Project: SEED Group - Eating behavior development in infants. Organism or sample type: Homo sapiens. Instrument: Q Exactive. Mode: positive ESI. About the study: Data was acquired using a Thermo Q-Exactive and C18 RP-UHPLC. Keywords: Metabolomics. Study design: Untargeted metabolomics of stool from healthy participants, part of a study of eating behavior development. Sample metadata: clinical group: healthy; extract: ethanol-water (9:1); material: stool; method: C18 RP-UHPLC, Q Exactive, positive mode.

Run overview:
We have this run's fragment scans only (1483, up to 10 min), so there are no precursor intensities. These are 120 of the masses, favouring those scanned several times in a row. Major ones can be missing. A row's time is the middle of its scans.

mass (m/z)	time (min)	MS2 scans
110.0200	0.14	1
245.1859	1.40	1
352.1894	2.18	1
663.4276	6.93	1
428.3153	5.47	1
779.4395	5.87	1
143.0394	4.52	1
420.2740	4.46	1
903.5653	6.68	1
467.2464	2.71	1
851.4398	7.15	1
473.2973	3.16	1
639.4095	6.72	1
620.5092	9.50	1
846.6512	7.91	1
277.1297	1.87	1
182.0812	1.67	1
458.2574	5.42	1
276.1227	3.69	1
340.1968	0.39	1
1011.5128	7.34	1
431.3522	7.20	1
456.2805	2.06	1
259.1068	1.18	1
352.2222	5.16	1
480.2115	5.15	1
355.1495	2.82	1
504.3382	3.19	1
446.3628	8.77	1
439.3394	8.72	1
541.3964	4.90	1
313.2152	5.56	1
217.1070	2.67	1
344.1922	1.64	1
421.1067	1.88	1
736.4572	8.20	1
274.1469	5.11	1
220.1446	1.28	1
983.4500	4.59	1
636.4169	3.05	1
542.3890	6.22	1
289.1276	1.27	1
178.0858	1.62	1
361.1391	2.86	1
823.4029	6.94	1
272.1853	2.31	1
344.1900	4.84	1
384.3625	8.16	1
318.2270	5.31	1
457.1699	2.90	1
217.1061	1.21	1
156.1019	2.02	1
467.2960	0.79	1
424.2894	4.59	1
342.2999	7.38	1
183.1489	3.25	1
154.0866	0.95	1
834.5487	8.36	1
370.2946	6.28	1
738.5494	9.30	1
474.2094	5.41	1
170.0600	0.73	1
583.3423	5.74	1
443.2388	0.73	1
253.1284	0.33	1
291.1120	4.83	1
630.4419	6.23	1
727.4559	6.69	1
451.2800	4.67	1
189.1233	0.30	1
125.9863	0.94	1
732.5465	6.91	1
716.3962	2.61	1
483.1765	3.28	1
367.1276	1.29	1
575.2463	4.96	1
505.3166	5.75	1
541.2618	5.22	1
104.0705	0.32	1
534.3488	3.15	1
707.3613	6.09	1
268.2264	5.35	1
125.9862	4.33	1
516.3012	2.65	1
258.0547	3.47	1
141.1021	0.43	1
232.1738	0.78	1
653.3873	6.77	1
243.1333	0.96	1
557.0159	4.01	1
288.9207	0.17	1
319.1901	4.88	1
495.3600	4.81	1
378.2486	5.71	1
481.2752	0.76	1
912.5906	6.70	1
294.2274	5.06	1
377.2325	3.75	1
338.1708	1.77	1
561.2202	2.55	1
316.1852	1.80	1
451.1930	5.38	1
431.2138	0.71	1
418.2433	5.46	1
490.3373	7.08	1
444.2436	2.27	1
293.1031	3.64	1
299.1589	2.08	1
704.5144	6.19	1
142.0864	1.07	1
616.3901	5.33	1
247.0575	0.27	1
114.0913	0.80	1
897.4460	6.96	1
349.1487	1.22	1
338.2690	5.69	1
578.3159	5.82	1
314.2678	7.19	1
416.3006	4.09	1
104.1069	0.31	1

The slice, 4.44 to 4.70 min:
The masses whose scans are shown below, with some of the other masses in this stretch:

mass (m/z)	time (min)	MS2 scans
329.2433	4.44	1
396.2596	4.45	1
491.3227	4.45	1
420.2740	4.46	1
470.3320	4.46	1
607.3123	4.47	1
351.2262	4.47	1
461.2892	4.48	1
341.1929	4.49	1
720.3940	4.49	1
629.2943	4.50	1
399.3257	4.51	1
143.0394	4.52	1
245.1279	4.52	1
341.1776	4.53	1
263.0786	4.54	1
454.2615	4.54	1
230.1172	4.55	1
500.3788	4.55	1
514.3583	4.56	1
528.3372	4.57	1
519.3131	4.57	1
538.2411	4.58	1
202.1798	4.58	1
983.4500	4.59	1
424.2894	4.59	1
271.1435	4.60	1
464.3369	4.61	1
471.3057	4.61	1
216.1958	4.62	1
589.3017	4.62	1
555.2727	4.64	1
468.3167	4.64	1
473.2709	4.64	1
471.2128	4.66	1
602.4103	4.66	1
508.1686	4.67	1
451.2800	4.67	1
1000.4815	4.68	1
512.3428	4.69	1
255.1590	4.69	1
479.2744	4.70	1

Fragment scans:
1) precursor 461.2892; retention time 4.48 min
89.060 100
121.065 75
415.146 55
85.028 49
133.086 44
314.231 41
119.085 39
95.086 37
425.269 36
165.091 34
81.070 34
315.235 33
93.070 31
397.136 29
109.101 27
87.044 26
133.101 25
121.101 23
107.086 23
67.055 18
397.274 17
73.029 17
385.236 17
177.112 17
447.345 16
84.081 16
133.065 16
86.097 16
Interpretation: Precursor loses 2 H2O to 425.269, CH2O2 + H2O to 397.274. Low-mass fragments fit 121.101 C9H13+, 119.085 C9H11+, 109.101 C8H13+, 107.086 C8H11+, 95.086 C7H11+, 93.070 C7H9+, 89.060 C4H9O2+, 87.044 C4H7O2+, 86.097 C5H12N+, 85.028 C4H5O2+, 84.081 C5H10N+, 81.070 C6H9+, 73.029 C3H5O2+, 67.055 C5H7+. Commonly read as 89.060 (polyethylene glycol unit), 86.097 (leucine or isoleucine immonium), 84.081 (lysine or pipecolate immonium), though other structures fit.

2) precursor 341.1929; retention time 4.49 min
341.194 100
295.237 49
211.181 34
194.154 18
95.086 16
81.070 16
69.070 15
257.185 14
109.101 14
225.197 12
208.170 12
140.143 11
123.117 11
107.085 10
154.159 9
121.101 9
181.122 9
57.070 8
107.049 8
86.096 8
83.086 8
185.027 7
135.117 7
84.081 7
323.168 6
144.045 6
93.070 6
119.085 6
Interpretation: Low-mass fragments fit 140.143 C9H18N+, 135.117 C10H15+, 123.117 C9H15+, 121.101 C9H13+, 119.085 C9H11+, 109.101 C8H13+, 107.085 C8H11+, 107.049 C7H7O+, 95.086 C7H11+, 93.070 C7H9+, 86.096 C5H12N+, 84.081 C5H10N+, 83.086 C6H11+, 81.070 C6H9+, 69.070 C5H9+, 57.070 C4H9+. Commonly read as 86.096 (leucine or isoleucine immonium), though other structures fit.

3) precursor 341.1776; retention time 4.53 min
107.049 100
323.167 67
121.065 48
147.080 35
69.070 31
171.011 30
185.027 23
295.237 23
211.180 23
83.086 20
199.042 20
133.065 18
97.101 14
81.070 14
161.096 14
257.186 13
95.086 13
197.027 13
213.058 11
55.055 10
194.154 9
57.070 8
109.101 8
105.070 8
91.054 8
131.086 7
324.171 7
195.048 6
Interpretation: Ion formula probably C18H29O4S+. (p = 0.76).
Annotated peaks: m/z 55.055 C4H7+; m/z 57.070 C4H9+; m/z 69.070 C5H9+; m/z 81.070 C6H9+; m/z 83.086 C6H11+; m/z 91.054 C7H7+; m/z 95.086 C7H11+; m/z 97.101 C7H13+; m/z 105.070 C8H9+; m/z 107.049 C7H7O+; m/z 109.101 C8H13+; m/z 121.065 C8H9O+; m/z 131.086 C10H11+; m/z 133.065 C9H9O+; m/z 147.080 C10H11O+ loss of C8H18O3S; m/z 161.096 C11H13O+ loss of C7H16O3S; m/z 171.011 C7H7O3S+ loss of C11H22O; m/z 185.027 C8H9O3S+ loss of C10H20O; m/z 195.048 C10H11O2S+ loss of C8H18O2; m/z 197.027 C9H9O3S+ loss of C9H20O; m/z 199.042 C9H11O3S+ loss of C9H18O; m/z 213.058 C10H13O3S+ loss of C8H16O; m/z 323.167 C18H27O3S+ loss of H2O

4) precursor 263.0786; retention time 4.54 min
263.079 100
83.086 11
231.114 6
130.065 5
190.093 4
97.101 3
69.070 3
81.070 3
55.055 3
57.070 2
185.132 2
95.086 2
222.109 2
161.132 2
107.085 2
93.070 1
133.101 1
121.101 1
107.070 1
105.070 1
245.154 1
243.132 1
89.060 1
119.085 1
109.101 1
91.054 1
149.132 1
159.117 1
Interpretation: Low-mass fragments fit 130.065 C9H8N+, 109.101 C8H13+, 107.085 C8H11+, 107.070 C4H11O3+, 105.070 C8H9+, 97.101 C7H13+, 95.086 C7H11+, 93.070 C7H9+, 91.054 C7H7+, 89.060 C4H9O2+, 83.086 C6H11+, 81.070 C6H9+, 69.070 C5H9+, 57.070 C4H9+, 55.055 C4H7+. Commonly read as 130.065 (indole methylene), though other structures fit.

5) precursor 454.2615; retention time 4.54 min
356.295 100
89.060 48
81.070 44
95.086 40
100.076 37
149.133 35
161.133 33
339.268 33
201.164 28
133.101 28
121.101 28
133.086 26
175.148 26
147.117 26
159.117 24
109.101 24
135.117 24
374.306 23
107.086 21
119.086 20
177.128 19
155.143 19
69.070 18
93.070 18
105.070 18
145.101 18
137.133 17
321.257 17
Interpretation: Precursor loses SO3 to 374.306. Tentative formulas, best first: C24H40NO5S+ 0.85. Assuming C24H40NO5S+: fragments: 374.306 C24H40NO2+, 356.295 C24H38NO+, 201.164 C15H21+, 177.128 C12H17O+, 175.148 C13H19+, 161.133 C12H17+, 159.117 C12H15+, 155.143 C10H19O+, 149.133 C11H17+, 147.117 C11H15+, 145.101 C11H13+, 137.133 C10H17+, 135.117 C10H15+, 121.101 C9H13+, 119.086 C9H11+, 109.101 C8H13+, 107.086 C8H11+, 105.070 C8H9+, 100.076 C5H10NO+, 95.086 C7H11+, 93.070 C7H9+, 81.070 C6H9+, 69.070 C5H9+.

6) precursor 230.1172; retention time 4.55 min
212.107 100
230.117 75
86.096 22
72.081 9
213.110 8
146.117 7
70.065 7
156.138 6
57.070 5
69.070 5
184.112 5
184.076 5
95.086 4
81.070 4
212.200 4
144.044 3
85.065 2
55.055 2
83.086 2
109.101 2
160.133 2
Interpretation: Likely formula C14H15NO2 ([M+H]+, ion C14H16NO2+). (p = 0.83).
Annotated peaks: m/z 57.070 C4H9+ loss of C10H7NO2; m/z 69.070 C5H9+ loss of C9H7NO2; m/z 70.065 C4H8N+ loss of C10H8O2; m/z 72.081 C4H10N+ loss of C10H6O2; m/z 184.076 C12H10NO+ loss of C2H6O; m/z 184.112 C13H14N+ loss of CH2O2; m/z 212.107 C14H14NO+ loss of H2O; m/z 230.117 precursor

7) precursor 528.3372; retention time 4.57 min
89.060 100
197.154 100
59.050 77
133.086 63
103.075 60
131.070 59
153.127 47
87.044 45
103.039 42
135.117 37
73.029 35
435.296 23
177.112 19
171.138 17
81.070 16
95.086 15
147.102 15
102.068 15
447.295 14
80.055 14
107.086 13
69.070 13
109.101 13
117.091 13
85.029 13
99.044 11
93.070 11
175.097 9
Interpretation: Likely formula C24H46O11 ([M+NH4]+, ion C24H50NO11+). (p = 0.96).
Annotated peaks: m/z 59.050 C3H7O+; m/z 69.070 C5H9+; m/z 73.029 C3H5O2+; m/z 81.070 C6H9+; m/z 85.029 C4H5O2+; m/z 87.044 C4H7O2+; m/z 89.060 C4H9O2+; m/z 93.070 C7H9+; m/z 95.086 C7H11+; m/z 99.044 C5H7O2+; m/z 103.039 C4H7O3+; m/z 103.075 C5H11O2+; m/z 107.086 C8H11+; m/z 109.101 C8H13+; m/z 117.091 C6H13O2+; m/z 131.070 C6H11O3+; m/z 135.117 C10H15+; m/z 147.102 C7H15O3+; m/z 153.127 C10H17O+; m/z 171.138 C10H19O2+; m/z 175.097 C8H15O4+; m/z 177.112 C8H17O4+; m/z 197.154 C12H21O2+; m/z 435.296 C22H43O8+ loss of C2H7NO3; m/z 447.295 C23H43O8+

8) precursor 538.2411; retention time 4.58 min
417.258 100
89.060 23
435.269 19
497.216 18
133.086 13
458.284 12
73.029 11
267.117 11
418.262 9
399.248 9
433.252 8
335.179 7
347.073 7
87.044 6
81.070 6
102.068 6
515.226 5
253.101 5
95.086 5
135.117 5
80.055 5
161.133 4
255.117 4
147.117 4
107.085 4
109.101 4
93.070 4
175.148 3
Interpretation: Precursor loses SO3 to 458.284. Low-mass fragments fit 89.060 C4H9O2+, 87.044 C4H7O2+, 81.070 C6H9+, 73.029 C3H5O2+. Commonly read as 89.060 (polyethylene glycol unit), though other structures fit.

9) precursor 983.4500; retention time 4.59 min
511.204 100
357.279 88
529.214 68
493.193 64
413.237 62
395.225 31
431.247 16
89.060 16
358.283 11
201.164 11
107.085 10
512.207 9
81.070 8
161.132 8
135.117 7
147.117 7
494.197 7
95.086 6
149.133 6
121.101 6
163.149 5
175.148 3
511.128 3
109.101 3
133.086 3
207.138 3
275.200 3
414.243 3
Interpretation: Low-mass fragments fit 161.132 C12H17+, 149.133 C11H17+, 147.117 C11H15+, 135.117 C10H15+, 121.101 C9H13+, 107.085 C8H11+, 95.086 C7H11+, 89.060 C4H9O2+, 81.070 C6H9+. Commonly read as 89.060 (polyethylene glycol unit), though other structures fit.

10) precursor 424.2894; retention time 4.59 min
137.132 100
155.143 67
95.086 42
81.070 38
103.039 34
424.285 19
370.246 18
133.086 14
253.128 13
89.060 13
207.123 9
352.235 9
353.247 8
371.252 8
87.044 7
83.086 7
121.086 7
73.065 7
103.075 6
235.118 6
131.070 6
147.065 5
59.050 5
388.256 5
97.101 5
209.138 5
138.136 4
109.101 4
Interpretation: Tentative formulas, best first: C20H42NO8+ 0.58. The first would be C20H38O8 as [M+NH4]+. Assuming C20H42NO8+: assigned product ions: 253.128 C10H21O7+, 235.118 C10H19O6+, 209.138 C9H21O5+, 207.123 C9H19O5+, 155.143 C10H19O+, 147.065 C6H11O4+, 137.132 C10H17+, 131.070 C6H11O3+, 121.086 C5H13O3+, 109.101 C8H13+, 103.075 C5H11O2+, 103.039 C4H7O3+, 97.101 C7H13+, 95.086 C7H11+, 89.060 C4H9O2+, 87.044 C4H7O2+, 83.086 C6H11+, 81.070 C6H9+, 73.065 C4H9O+, 59.050 C3H7O+.

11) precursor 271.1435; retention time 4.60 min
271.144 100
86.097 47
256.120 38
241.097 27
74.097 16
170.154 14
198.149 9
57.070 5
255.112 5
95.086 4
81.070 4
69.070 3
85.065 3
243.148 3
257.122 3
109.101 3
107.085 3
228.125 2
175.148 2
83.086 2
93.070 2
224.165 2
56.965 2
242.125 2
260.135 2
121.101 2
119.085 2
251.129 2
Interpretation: Ion formula probably C16H19N2O2+. Another ion of the same compound would help confirm this. (p = 0.89).
Annotated peaks: m/z 57.070 C4H9+; m/z 69.070 C5H9+; m/z 74.097 C4H12N+ loss of C12H7NO2; m/z 81.070 C6H9+ loss of C10H10N2O2; m/z 83.086 C6H11+ loss of C10H8N2O2; m/z 85.065 C5H9O+ loss of C11H10N2O; m/z 86.097 C5H12N+ loss of C11H7NO2; m/z 93.070 C7H9+ loss of C9H10N2O2; m/z 95.086 C7H11+ loss of C9H8N2O2; m/z 107.085 C8H11+ loss of C8H8N2O2; m/z 109.101 C8H13+ loss of C8H6N2O2; m/z 175.148 C13H19+ loss of C3N2O2; m/z 241.097 C14H13N2O2+ loss of C2H6; m/z 255.112 C15H15N2O2+ loss of CH4; m/z 256.120 C15H16N2O2+•; m/z 271.144 precursor

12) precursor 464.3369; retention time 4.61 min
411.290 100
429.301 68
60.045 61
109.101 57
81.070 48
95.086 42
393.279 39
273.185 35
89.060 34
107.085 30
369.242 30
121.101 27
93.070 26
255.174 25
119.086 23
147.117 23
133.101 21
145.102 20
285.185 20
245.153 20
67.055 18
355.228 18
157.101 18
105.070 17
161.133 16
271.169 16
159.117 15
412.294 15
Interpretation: The ion is C27H46NO5+. (p = 0.92).
Annotated peaks: m/z 67.055 C5H7+; m/z 81.070 C6H9+; m/z 93.070 C7H9+; m/z 95.086 C7H11+; m/z 105.070 C8H9+; m/z 107.085 C8H11+; m/z 109.101 C8H13+; m/z 119.086 C9H11+; m/z 121.101 C9H13+; m/z 145.102 C11H13+; m/z 147.117 C11H15+; m/z 157.101 C12H13+; m/z 159.117 C12H15+; m/z 161.133 C12H17+; m/z 245.153 C16H21O2+; m/z 255.174 C18H23O+; m/z 273.185 C18H25O2+ loss of C9H21NO3; m/z 369.242 C24H33O3+; m/z 393.279 C27H37O2+; m/z 411.290 C27H39O3+ loss of 2 H2O + NH3; m/z 429.301 C27H41O4+ loss of H2O + NH3

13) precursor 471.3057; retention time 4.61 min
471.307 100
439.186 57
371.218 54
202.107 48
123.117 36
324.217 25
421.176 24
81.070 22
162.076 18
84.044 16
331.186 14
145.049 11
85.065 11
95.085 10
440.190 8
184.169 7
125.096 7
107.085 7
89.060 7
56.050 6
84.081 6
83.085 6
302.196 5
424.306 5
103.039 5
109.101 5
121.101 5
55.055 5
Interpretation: Ion formula probably C24H43N2O7+. (p = 0.78).
Annotated peaks: m/z 55.055 C4H7+; m/z 56.050 C3H6N+; m/z 81.070 C6H9+; m/z 83.085 C6H11+; m/z 84.044 C4H6NO+; m/z 84.081 C5H10N+; m/z 85.065 C5H9O+; m/z 95.085 C7H11+; m/z 103.039 C4H7O3+; m/z 107.085 C8H11+; m/z 109.101 C8H13+; m/z 121.101 C9H13+; m/z 123.117 C9H15+; m/z 125.096 C8H13O+; m/z 145.049 C6H9O4+; m/z 162.076 C6H12NO4+; m/z 184.169 C11H22NO+; m/z 202.107 C9H16NO4+; m/z 302.196 C15H28NO5+ loss of C9H15NO2; m/z 324.217 C18H30NO4+ loss of C6H13NO3; m/z 331.186 C15H27N2O6+ loss of C9H16O; m/z 371.218 C18H31N2O6+ loss of C6H12O; m/z 471.307 precursor

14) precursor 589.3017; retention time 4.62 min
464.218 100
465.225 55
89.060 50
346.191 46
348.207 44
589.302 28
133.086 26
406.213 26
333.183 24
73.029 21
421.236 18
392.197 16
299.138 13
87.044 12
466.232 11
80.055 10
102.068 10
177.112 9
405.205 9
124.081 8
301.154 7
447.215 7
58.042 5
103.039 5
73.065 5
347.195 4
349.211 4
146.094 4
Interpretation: Likely formula C33H40N4O6 ([M+H]+, ion C33H41N4O6+). (p = 0.75). Likely class: Tetrapyrroles and derivatives.
Annotated peaks: m/z 73.029 C3H5O2+; m/z 73.065 C4H9O+; m/z 87.044 C4H7O2+; m/z 103.039 C4H7O3+; m/z 299.138 C17H19N2O3+; m/z 301.154 C17H21N2O3+; m/z 346.191 C22H24N3O+; m/z 348.207 C22H26N3O+; m/z 392.197 C23H26N3O3+ loss of C10H15NO3; m/z 406.213 C24H28N3O3+ loss of C9H13NO3; m/z 447.215 C28H31O5+ loss of C5H10N4O; m/z 464.218 C26H30N3O5+ loss of C7H11NO; m/z 466.232 C26H32N3O5+ loss of C7H9NO; m/z 589.302 precursor
Possible structures for C33H40N4O6 [M+H]+ (probability): CC=C1C(=CC2=NC(=Cc3[nH]c(CC4NC(=O)C(CC)=C4C)c(C)c3CCC(=O)O)C(CCC(=O)O)=C2C)NC(=O)C1C (in silico), p=10%; other, p=90%

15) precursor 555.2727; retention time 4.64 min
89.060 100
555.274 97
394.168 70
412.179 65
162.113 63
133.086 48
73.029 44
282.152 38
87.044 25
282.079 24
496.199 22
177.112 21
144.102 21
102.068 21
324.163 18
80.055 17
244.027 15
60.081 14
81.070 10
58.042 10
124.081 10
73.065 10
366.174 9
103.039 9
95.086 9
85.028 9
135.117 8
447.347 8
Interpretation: Elutes with scan 7, and together they fit one molecule, C24H46O11, as [M+NH4]+ there and [M+2Na-H]+ here. Going by this scan only: Precursor loses C3H9N to 496.199. Low-mass fragments fit 162.113 C7H16NO3+, 135.117 C10H15+, 103.039 C4H7O3+, 95.086 C7H11+, 89.060 C4H9O2+, 87.044 C4H7O2+, 85.028 C4H5O2+, 81.070 C6H9+, 73.065 C4H9O+, 73.029 C3H5O2+, 60.081 C3H10N+. Commonly read as 89.060 (polyethylene glycol unit), though other structures fit. Tentative formulas, best first: C27H43N2O8S+ 0.16.

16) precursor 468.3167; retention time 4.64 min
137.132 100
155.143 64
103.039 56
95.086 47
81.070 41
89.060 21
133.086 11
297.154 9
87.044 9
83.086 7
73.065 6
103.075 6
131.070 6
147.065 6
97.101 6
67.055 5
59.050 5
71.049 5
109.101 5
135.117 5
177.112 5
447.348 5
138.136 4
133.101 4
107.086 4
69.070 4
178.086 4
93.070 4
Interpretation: Ion formula probably C22H46NO9+. Another ion of the same compound would help confirm this. (p = 0.67).
Annotated peaks: m/z 59.050 C3H7O+; m/z 67.055 C5H7+; m/z 69.070 C5H9+; m/z 71.049 C4H7O+; m/z 73.065 C4H9O+; m/z 81.070 C6H9+; m/z 83.086 C6H11+; m/z 87.044 C4H7O2+; m/z 89.060 C4H9O2+; m/z 95.086 C7H11+; m/z 97.101 C7H13+; m/z 103.039 C4H7O3+; m/z 103.075 C5H11O2+; m/z 107.086 C8H11+; m/z 109.101 C8H13+; m/z 131.070 C6H11O3+; m/z 135.117 C10H15+; m/z 137.132 C10H17+; m/z 147.065 C6H11O4+; m/z 155.143 C10H19O+; m/z 177.112 C8H17O4+; m/z 297.154 C12H25O8+ loss of C10H21NO

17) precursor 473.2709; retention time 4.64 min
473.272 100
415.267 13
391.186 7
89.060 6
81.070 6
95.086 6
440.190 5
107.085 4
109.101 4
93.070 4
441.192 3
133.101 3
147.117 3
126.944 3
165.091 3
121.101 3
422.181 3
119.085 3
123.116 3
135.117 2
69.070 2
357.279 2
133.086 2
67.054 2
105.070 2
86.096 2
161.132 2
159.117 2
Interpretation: Low-mass fragments fit 161.132 C12H17+, 159.117 C12H15+, 147.117 C11H15+, 135.117 C10H15+, 123.116 C9H15+, 121.101 C9H13+, 119.085 C9H11+, 109.101 C8H13+, 107.085 C8H11+, 105.070 C8H9+, 95.086 C7H11+, 93.070 C7H9+, 89.060 C4H9O2+, 86.096 C5H12N+, 81.070 C6H9+, 69.070 C5H9+, 67.054 C5H7+. Commonly read as 89.060 (polyethylene glycol unit), 86.096 (leucine or isoleucine immonium), though other structures fit.

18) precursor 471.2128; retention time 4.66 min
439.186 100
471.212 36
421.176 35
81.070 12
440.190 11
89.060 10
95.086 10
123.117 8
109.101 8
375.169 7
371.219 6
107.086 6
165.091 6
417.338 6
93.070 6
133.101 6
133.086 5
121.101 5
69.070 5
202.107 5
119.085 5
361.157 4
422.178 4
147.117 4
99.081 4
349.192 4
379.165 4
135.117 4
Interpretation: Ion formula probably C25H31N2O7+. (p = 0.83).
Annotated peaks: m/z 69.070 C5H9+; m/z 81.070 C6H9+; m/z 93.070 C7H9+; m/z 95.086 C7H11+; m/z 107.086 C8H11+; m/z 109.101 C8H13+; m/z 119.085 C9H11+; m/z 121.101 C9H13+; m/z 123.117 C9H15+; m/z 165.091 C10H13O2+; m/z 202.107 C9H16NO4+; m/z 361.157 C22H21N2O3+; m/z 375.169 C23H23N2O3+; m/z 421.176 C24H25N2O5+; m/z 439.186 C24H27N2O6+ loss of CH4O; m/z 471.212 precursor

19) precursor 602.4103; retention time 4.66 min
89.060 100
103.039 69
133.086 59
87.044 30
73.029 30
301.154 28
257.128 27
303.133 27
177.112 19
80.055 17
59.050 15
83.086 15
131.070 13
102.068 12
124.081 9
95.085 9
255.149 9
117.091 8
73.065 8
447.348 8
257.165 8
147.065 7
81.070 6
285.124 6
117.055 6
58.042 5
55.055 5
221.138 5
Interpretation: Ion formula probably C28H60NO12+. (p = 0.61).
Annotated peaks: m/z 55.055 C4H7+; m/z 59.050 C3H7O+; m/z 73.029 C3H5O2+; m/z 73.065 C4H9O+; m/z 81.070 C6H9+; m/z 83.086 C6H11+; m/z 87.044 C4H7O2+; m/z 89.060 C4H9O2+; m/z 95.085 C7H11+; m/z 103.039 C4H7O3+; m/z 117.055 C5H9O3+; m/z 117.091 C6H13O2+; m/z 131.070 C6H11O3+; m/z 147.065 C6H11O4+; m/z 177.112 C8H17O4+; m/z 221.138 C10H21O5+

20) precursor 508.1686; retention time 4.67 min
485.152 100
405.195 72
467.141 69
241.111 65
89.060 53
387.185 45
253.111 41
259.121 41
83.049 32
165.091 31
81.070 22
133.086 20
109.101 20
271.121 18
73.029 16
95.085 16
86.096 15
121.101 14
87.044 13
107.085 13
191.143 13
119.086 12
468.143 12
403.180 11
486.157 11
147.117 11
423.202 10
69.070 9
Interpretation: Low-mass fragments fit 147.117 C11H15+, 121.101 C9H13+, 119.086 C9H11+, 109.101 C8H13+, 107.085 C8H11+, 95.085 C7H11+, 89.060 C4H9O2+, 87.044 C4H7O2+, 86.096 C5H12N+, 83.049 C5H7O+, 81.070 C6H9+, 73.029 C3H5O2+, 69.070 C5H9+. Commonly read as 89.060 (polyethylene glycol unit), though other structures fit.

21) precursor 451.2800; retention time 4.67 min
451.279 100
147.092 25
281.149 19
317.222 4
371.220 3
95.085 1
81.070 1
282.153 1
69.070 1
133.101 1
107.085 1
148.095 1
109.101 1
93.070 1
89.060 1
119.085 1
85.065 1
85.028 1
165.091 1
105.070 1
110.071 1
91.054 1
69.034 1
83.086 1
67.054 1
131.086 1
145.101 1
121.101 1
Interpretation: Low-mass fragments fit 147.092 C9H11N2+, 95.085 C7H11+, 81.070 C6H9+. Tentative formulas, best first: C24H39N2O6+ 0.48.

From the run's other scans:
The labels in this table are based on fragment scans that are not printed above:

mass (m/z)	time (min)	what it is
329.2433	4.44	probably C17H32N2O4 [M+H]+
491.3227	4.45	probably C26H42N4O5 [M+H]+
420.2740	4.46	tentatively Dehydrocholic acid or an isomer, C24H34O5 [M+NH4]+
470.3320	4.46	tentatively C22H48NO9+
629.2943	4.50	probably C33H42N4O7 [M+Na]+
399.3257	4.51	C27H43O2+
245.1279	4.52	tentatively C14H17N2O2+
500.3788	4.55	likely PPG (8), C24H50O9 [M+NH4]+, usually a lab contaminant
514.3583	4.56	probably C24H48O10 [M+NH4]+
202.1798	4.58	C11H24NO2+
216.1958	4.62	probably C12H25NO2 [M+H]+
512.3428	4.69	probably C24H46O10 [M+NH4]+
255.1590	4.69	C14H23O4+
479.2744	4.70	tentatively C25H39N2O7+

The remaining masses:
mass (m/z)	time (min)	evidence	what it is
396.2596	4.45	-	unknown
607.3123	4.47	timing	probably [M+H]+ of the molecule that gives 629.2943 (C33H42N4O7)
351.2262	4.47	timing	probably [M+Na]+ of the molecule that gives 329.2433 (C17H32N2O4)
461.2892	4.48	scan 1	unknown
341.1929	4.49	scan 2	unknown
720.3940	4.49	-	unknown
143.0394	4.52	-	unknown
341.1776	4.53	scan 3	tentatively C18H29O4S+
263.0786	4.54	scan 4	unknown
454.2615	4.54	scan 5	unknown
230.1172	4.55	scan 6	probably C14H15NO2 [M+H]+
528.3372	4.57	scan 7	probably C24H46O11 [M+NH4]+
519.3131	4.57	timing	probably [M+Na]+ of the molecule that gives 514.3583 (C24H48O10)
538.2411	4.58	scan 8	unknown
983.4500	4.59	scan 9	unknown
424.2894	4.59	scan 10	unknown
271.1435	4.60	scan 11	tentatively C16H19N2O2+
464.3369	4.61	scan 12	C27H46NO5+
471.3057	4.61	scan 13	tentatively C24H43N2O7+
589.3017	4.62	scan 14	probably C33H40N4O6 [M+H]+
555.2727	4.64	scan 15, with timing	probably [M+2Na-H]+ of the molecule that gives 528.3372 (C24H46O11)
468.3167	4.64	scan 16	tentatively C22H46NO9+
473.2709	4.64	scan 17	unknown
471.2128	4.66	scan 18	tentatively C25H31N2O7+
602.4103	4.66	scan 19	tentatively C28H60NO12+
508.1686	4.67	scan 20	unknown
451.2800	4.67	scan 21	unknown
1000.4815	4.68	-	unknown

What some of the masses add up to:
- At 4.44 min, 2 masses probably come from one molecule, C17H32N2O4: 329.2433 [M+H]+ and 351.2262 [M+Na]+.
- At 4.50 min, 2 masses probably come from one molecule, C33H42N4O7: 629.2943 [M+Na]+ and 607.3123 [M+H]+.
- At 4.56 min, 2 masses probably come from one molecule, C24H48O10: 514.3583 [M+NH4]+ and 519.3131 [M+Na]+.
- At 4.57 min, 2 masses probably come from one molecule, C24H46O11: 528.3372 [M+NH4]+ and 555.2727 [M+2Na-H]+.